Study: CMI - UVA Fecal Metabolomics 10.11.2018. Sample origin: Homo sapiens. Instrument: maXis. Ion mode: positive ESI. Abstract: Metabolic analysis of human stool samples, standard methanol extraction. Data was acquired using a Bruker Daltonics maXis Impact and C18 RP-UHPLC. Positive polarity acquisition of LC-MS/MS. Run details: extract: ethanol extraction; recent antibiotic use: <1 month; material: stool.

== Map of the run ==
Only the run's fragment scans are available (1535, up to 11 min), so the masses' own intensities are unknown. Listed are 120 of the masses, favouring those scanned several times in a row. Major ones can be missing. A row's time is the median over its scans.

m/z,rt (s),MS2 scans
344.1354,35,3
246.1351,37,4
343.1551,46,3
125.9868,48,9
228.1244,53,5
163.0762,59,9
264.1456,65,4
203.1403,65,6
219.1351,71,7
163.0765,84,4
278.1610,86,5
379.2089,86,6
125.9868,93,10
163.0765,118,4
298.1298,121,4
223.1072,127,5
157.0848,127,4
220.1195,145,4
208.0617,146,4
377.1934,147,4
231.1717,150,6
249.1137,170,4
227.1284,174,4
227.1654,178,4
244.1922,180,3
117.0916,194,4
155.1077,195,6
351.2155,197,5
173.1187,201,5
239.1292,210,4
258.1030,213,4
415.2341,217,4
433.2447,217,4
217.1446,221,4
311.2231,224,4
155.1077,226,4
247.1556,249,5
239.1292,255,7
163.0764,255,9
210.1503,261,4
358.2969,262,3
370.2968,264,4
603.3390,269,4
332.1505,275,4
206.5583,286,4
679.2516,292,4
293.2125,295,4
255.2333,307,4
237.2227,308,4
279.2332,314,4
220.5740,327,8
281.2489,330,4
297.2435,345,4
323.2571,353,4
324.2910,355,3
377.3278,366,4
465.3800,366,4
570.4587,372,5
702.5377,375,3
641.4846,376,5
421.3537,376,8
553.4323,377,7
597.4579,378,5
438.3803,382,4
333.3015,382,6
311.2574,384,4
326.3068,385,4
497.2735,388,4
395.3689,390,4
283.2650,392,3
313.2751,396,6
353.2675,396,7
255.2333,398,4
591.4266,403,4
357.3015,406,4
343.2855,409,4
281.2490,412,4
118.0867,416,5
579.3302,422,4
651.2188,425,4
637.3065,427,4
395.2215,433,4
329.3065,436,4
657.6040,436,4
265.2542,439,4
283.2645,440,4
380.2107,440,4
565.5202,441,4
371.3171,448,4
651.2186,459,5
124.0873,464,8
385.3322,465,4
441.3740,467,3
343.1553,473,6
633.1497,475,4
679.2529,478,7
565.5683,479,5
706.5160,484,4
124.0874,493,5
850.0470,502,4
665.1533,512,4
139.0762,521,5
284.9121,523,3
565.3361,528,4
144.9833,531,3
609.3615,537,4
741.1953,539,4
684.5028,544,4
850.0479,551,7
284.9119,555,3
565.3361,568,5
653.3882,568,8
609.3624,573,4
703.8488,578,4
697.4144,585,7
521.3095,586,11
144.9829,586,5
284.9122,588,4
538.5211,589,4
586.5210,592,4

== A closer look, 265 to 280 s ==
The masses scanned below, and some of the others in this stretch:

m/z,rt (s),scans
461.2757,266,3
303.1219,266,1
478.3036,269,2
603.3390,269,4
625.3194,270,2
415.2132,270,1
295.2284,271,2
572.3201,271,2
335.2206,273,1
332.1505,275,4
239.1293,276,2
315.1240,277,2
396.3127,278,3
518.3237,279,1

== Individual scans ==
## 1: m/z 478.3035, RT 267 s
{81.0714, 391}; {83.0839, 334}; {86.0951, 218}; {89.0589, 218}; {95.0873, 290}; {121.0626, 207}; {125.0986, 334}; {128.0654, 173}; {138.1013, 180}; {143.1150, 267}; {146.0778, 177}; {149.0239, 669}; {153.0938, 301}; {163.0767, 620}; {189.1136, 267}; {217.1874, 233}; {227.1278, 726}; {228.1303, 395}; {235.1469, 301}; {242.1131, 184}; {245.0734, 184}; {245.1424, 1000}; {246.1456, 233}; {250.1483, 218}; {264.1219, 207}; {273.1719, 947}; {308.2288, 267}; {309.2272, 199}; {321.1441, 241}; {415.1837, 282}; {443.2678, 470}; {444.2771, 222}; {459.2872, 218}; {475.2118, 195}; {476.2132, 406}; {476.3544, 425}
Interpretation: Best ion formula, uncertain: C23H44NO9+. Another ion of the same compound would help confirm this.

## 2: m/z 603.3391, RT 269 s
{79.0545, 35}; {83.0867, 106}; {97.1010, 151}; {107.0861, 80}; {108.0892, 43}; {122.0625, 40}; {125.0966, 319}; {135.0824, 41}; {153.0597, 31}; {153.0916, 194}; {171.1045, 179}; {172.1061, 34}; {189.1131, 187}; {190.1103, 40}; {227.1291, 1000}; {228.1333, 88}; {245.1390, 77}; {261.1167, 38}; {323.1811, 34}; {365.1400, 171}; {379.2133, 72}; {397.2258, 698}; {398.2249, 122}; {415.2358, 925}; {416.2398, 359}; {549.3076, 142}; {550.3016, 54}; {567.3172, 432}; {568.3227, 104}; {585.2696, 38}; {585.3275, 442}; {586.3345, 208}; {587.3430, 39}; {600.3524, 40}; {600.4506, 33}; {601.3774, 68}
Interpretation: Best ion formula, uncertain: C30H51O12+.
Peak formulas, by exact mass:
- 83.0867 C6H11+
- 97.1010 C7H13+
- 107.0861 C8H11+
- 125.0966 C8H13O+
- 153.0916 C9H13O2+
- 189.1131 C9H17O4+
- 227.1291 C12H19O4+
- 245.1390 C12H21O5+
- 379.2133 C21H31O6+
- 415.2358 C21H35O8+
- 549.3076 C30H45O9+ (loss of 3 H2O)
- 567.3172 C30H47O10+ (loss of 2 H2O)
- 585.3275 C30H49O11+ (loss of H2O)
- 586.3345 C30H50O11+•

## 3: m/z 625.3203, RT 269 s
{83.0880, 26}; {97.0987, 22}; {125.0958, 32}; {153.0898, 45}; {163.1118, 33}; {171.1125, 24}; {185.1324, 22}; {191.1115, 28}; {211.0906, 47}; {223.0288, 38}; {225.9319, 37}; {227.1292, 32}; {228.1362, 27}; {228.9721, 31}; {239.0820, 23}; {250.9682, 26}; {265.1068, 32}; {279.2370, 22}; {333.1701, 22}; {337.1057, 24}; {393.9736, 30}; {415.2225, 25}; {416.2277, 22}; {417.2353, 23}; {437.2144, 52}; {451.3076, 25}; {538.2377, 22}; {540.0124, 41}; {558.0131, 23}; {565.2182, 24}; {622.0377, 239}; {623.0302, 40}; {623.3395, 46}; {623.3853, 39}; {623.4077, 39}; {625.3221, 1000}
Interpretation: Best ion formula, uncertain: C30H50NaO12+. This scan alone may not settle the call.

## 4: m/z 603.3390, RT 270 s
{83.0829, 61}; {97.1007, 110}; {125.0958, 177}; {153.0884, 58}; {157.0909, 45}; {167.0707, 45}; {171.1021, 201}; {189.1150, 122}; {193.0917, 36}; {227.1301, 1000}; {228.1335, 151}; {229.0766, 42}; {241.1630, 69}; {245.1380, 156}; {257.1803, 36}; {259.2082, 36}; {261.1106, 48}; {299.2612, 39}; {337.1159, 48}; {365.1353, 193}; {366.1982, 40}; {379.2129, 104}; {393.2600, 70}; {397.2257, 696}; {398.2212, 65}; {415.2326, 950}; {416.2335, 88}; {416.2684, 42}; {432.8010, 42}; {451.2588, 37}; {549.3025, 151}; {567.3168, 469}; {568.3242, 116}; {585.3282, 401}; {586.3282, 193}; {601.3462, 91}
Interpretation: Best ion formula, uncertain: C30H51O12+. This scan alone may not settle the call.

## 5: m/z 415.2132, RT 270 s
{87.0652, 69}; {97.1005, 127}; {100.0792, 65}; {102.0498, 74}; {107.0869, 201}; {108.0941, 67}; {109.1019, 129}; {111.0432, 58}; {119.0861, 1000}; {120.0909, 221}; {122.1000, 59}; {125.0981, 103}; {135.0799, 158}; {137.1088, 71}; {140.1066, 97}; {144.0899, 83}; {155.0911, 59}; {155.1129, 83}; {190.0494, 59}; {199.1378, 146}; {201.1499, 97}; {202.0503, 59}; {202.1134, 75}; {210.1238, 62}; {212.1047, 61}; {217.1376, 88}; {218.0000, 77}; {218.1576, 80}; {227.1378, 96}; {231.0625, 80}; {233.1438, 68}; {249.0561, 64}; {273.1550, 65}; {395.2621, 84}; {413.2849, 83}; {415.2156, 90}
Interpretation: The ion is C24H31O6+. Estimated probability 0.96.
Peak formulas, by exact mass:
- 107.0869 C8H11+
- 109.1019 C8H13+
- 119.0861 C9H11+
- 201.1499 C11H21O3+
- 415.2156 C24H31O6+ precursor

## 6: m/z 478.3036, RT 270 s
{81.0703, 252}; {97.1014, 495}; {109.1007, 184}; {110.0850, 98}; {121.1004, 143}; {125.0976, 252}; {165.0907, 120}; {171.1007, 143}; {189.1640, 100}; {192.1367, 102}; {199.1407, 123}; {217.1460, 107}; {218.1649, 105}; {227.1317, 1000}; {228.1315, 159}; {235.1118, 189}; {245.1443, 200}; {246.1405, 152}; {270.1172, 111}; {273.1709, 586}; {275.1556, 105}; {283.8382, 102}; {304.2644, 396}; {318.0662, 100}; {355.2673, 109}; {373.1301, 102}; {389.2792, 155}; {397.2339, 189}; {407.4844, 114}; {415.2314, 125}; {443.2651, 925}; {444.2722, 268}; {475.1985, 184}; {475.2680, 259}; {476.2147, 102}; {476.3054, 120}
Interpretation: Best ion formula, uncertain: C23H44NO9+. Another ion of the same compound would help confirm this. Estimated probability 0.63.
Peak formulas, by exact mass:
- 81.0703 C6H9+
- 97.1014 C7H13+
- 109.1007 C8H13+
- 165.0907 C10H13O2+
- 189.1640 C14H21+
- 217.1460 C14H19NO+•
- 227.1317 C15H17NO+•
- 235.1118 C17H15O+
- 246.1405 C19H18+•
- 273.1709 C14H25O5+
- 304.2644 C20H34NO+
- 443.2651 C23H39O8+ (loss of H2O + NH3)
- 444.2722 C23H40O8+•

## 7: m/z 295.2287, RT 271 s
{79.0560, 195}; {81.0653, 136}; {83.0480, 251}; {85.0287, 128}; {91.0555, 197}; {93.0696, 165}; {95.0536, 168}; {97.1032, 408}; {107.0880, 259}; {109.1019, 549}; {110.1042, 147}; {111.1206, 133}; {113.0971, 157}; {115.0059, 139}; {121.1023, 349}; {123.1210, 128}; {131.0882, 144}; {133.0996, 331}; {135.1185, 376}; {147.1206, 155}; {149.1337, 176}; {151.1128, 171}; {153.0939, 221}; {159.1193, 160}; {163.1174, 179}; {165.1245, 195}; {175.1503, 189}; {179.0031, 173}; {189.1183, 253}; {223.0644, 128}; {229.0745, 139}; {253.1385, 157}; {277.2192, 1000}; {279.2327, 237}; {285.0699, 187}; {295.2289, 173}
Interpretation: The ion is C18H31O3+. Some main peaks are unassigned, so the spectrum may be mixed.

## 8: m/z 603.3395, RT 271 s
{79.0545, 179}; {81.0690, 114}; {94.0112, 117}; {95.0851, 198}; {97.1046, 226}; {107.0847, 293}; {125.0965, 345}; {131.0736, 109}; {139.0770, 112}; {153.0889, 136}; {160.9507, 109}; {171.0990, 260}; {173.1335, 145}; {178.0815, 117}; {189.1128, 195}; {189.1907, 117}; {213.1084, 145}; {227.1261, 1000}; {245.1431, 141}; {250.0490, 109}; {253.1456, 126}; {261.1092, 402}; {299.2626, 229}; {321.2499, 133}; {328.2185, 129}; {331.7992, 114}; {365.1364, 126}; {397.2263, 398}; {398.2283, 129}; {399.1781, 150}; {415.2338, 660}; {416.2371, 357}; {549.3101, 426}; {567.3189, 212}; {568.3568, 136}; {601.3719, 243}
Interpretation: Best ion formula, uncertain: C30H51O12+. This scan alone may not settle the call.

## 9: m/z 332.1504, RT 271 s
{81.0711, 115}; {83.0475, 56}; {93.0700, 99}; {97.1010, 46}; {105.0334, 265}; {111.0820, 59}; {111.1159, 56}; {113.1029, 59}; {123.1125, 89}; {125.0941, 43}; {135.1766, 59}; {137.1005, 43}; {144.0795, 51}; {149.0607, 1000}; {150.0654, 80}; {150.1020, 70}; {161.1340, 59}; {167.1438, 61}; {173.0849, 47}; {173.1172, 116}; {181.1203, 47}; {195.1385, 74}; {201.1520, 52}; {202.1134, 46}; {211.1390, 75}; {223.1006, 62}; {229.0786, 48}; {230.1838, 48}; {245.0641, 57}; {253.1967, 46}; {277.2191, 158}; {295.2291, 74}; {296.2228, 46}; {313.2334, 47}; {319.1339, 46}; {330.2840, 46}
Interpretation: The ion is C18H22NO5+. Estimated probability 0.93.
Peak formulas, by exact mass:
- 81.0711 C6H9+
- 93.0700 C7H9+
- 97.1010 C7H13+
- 105.0334 C7H5O+
- 149.0607 C9H9O2+
- 161.1340 C12H17+
- 173.1172 C9H17O3+
- 195.1385 C12H19O2+

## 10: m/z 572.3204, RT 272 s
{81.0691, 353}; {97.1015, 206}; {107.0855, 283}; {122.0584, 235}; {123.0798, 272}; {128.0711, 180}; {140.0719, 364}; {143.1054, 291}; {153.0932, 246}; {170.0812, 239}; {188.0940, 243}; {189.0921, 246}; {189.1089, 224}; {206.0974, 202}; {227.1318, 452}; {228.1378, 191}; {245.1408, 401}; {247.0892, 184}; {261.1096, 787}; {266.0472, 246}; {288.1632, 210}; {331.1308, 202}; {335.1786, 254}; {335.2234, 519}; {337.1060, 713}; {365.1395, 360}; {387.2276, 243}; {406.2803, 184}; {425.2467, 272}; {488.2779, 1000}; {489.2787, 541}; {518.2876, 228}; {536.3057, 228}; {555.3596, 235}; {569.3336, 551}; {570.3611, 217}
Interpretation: Mass differences fit 3 H2O to 518.2876. By mass alone: 128.0711 C6H10NO2+, 107.0855 C8H11+, 97.1015 C7H13+. No confident formula. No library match.

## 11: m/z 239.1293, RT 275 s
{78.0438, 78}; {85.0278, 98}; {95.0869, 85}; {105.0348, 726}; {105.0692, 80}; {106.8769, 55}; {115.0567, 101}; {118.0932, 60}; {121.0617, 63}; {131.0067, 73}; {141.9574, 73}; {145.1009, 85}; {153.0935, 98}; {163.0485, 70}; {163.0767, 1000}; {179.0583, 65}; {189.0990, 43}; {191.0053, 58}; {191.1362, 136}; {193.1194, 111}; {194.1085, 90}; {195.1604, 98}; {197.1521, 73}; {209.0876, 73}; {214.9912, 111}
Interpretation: C13H19O4+; most likely C13H18O4 as [M+H]+. No structure assigned. Estimated probability 0.74. Likely class: Benzene and substituted derivatives.
Peak formulas, by exact mass:
- 85.0278 C4H5O2+
- 105.0348 C7H5O+
- 145.1009 C11H13+ (loss of C2H6O4)
- 163.0767 C10H11O2+ (loss of C3H8O2)

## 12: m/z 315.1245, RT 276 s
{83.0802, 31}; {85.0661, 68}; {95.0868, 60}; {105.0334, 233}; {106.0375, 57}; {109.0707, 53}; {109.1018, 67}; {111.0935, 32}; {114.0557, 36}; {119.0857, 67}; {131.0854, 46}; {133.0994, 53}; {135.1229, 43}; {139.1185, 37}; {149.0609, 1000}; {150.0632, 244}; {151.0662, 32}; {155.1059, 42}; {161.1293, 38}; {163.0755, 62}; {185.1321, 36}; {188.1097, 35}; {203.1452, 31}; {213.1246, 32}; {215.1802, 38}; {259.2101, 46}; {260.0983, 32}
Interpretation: Tentatively Diethylene glycol dibenzoate, O=C(OCCOCCOC(=O)c1ccccc1)c1ccccc1 or a related isomer (C18H18O5, [M+H]+). Estimated probability 0.59.
Ranked candidates for C18H18O5 [M+H]+:
- 0.43 Diethylene glycol dibenzoate, O=C(OCCOCCOC(=O)c1ccccc1)c1ccccc1
- 0.57 none of these
Peak formulas, by exact mass:
- 85.0661 C5H9O+
- 95.0868 C7H11+
- 105.0334 C7H5O+
- 109.1018 C8H13+
- 119.0857 C9H11+
- 131.0854 C10H11+
- 149.0609 C9H9O2+
- 163.0755 C10H11O2+

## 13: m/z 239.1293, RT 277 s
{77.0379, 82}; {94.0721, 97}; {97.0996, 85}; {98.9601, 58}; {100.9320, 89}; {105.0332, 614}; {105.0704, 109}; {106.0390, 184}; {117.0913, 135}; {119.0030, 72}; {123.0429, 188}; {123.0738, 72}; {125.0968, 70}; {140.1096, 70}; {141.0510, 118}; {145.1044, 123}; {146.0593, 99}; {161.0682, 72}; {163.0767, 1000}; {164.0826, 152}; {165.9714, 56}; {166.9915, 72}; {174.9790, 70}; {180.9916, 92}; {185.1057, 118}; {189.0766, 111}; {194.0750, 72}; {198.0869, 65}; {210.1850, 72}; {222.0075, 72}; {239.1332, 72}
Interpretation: C13H19O4+; most likely C13H18O4 as [M+H]+. No structure assigned. Estimated probability 0.88. Likely class: Benzene and substituted derivatives.
Ranked candidates for C13H18O4 [M+H]+:
- 0.31 1-(2-hydroxypropoxy)propan-2-yl benzoate, CC(O)COCC(C)OC(=O)c1ccccc1
- 0.08 1-(1-hydroxypropan-2-yloxy)propan-2-yl benzoate, CC(CO)OCC(C)OC(=O)c1ccccc1
- 0.61 none of these
Peak formulas, by exact mass:
- 77.0379 C6H5+
- 105.0332 C7H5O+
- 105.0704 C8H9+
- 117.0913 C6H13O2+
- 125.0968 C8H13O+
- 163.0767 C10H11O2+ (loss of C3H8O2)

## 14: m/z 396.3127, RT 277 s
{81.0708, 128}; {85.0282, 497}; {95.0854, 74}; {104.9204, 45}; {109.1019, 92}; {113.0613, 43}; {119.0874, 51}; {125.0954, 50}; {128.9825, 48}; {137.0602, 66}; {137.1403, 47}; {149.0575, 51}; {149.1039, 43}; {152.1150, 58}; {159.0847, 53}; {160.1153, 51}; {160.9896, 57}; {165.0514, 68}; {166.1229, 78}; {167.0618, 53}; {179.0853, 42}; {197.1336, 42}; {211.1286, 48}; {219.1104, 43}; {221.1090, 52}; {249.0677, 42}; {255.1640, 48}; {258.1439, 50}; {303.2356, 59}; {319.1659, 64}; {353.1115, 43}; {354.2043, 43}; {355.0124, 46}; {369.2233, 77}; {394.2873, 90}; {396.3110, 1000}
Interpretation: The ion is C23H42NO4+. Estimated probability 0.95.
Peak formulas, by exact mass:
- 81.0708 C6H9+
- 85.0282 C4H5O2+
- 95.0854 C7H11+
- 109.1019 C8H13+
- 137.0602 C8H9O2+
- 166.1229 C10H16NO+
- 179.0853 C14H11+
- 197.1336 C15H17+
- 396.3110 C23H42NO4+ precursor

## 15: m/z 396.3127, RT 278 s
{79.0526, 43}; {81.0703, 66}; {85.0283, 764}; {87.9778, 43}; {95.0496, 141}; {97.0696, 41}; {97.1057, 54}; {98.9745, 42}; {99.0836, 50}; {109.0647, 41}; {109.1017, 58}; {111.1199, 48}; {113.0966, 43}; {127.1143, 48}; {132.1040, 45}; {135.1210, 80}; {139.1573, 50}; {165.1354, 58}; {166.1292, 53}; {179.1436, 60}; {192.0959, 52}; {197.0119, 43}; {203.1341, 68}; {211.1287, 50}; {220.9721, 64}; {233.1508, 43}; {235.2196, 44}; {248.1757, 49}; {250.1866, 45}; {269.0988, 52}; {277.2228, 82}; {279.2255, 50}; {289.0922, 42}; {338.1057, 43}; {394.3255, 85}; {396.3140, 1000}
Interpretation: The ion is C23H42NO4+. Estimated probability 0.94. Likely class: Fatty Acyls.
Peak formulas, by exact mass:
- 81.0703 C6H9+
- 85.0283 C4H5O2+
- 95.0496 C6H7O+
- 109.0647 C7H9O+
- 109.1017 C8H13+
- 113.0966 C7H13O+
- 179.1436 C12H19O+
- 396.3140 C23H42NO4+ precursor

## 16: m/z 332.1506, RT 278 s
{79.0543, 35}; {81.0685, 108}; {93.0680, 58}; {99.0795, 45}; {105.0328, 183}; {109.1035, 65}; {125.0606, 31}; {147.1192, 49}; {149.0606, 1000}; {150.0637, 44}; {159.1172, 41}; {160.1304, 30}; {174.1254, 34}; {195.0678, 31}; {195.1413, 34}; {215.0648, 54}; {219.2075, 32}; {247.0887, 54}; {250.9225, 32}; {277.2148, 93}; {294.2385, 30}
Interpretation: The ion is C18H22NO5+. Estimated probability 0.94.
Peak formulas, by exact mass:
- 149.0606 C9H9O2+
- 159.1172 C12H15+

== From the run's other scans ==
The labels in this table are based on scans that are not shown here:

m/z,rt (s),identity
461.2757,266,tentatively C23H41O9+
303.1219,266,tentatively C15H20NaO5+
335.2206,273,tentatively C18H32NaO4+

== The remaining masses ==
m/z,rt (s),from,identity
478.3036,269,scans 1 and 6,tentatively C23H44NO9+
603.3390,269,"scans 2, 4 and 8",tentatively C30H51O12+
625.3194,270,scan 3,tentatively C30H50NaO12+
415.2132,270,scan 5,C24H31O6+
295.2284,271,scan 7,probably C18H31O3+ (the spectrum may be mixed)
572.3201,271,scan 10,not assigned
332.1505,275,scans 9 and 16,C18H22NO5+
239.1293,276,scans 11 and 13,probably C13H18O4 [M+H]+
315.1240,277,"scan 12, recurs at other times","tentatively Diethylene glycol dibenzoate or an isomer, C18H18O5 [M+H]+, usually a lab contaminant (perhaps background, or a peak's tail)"
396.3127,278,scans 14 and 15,C23H42NO4+
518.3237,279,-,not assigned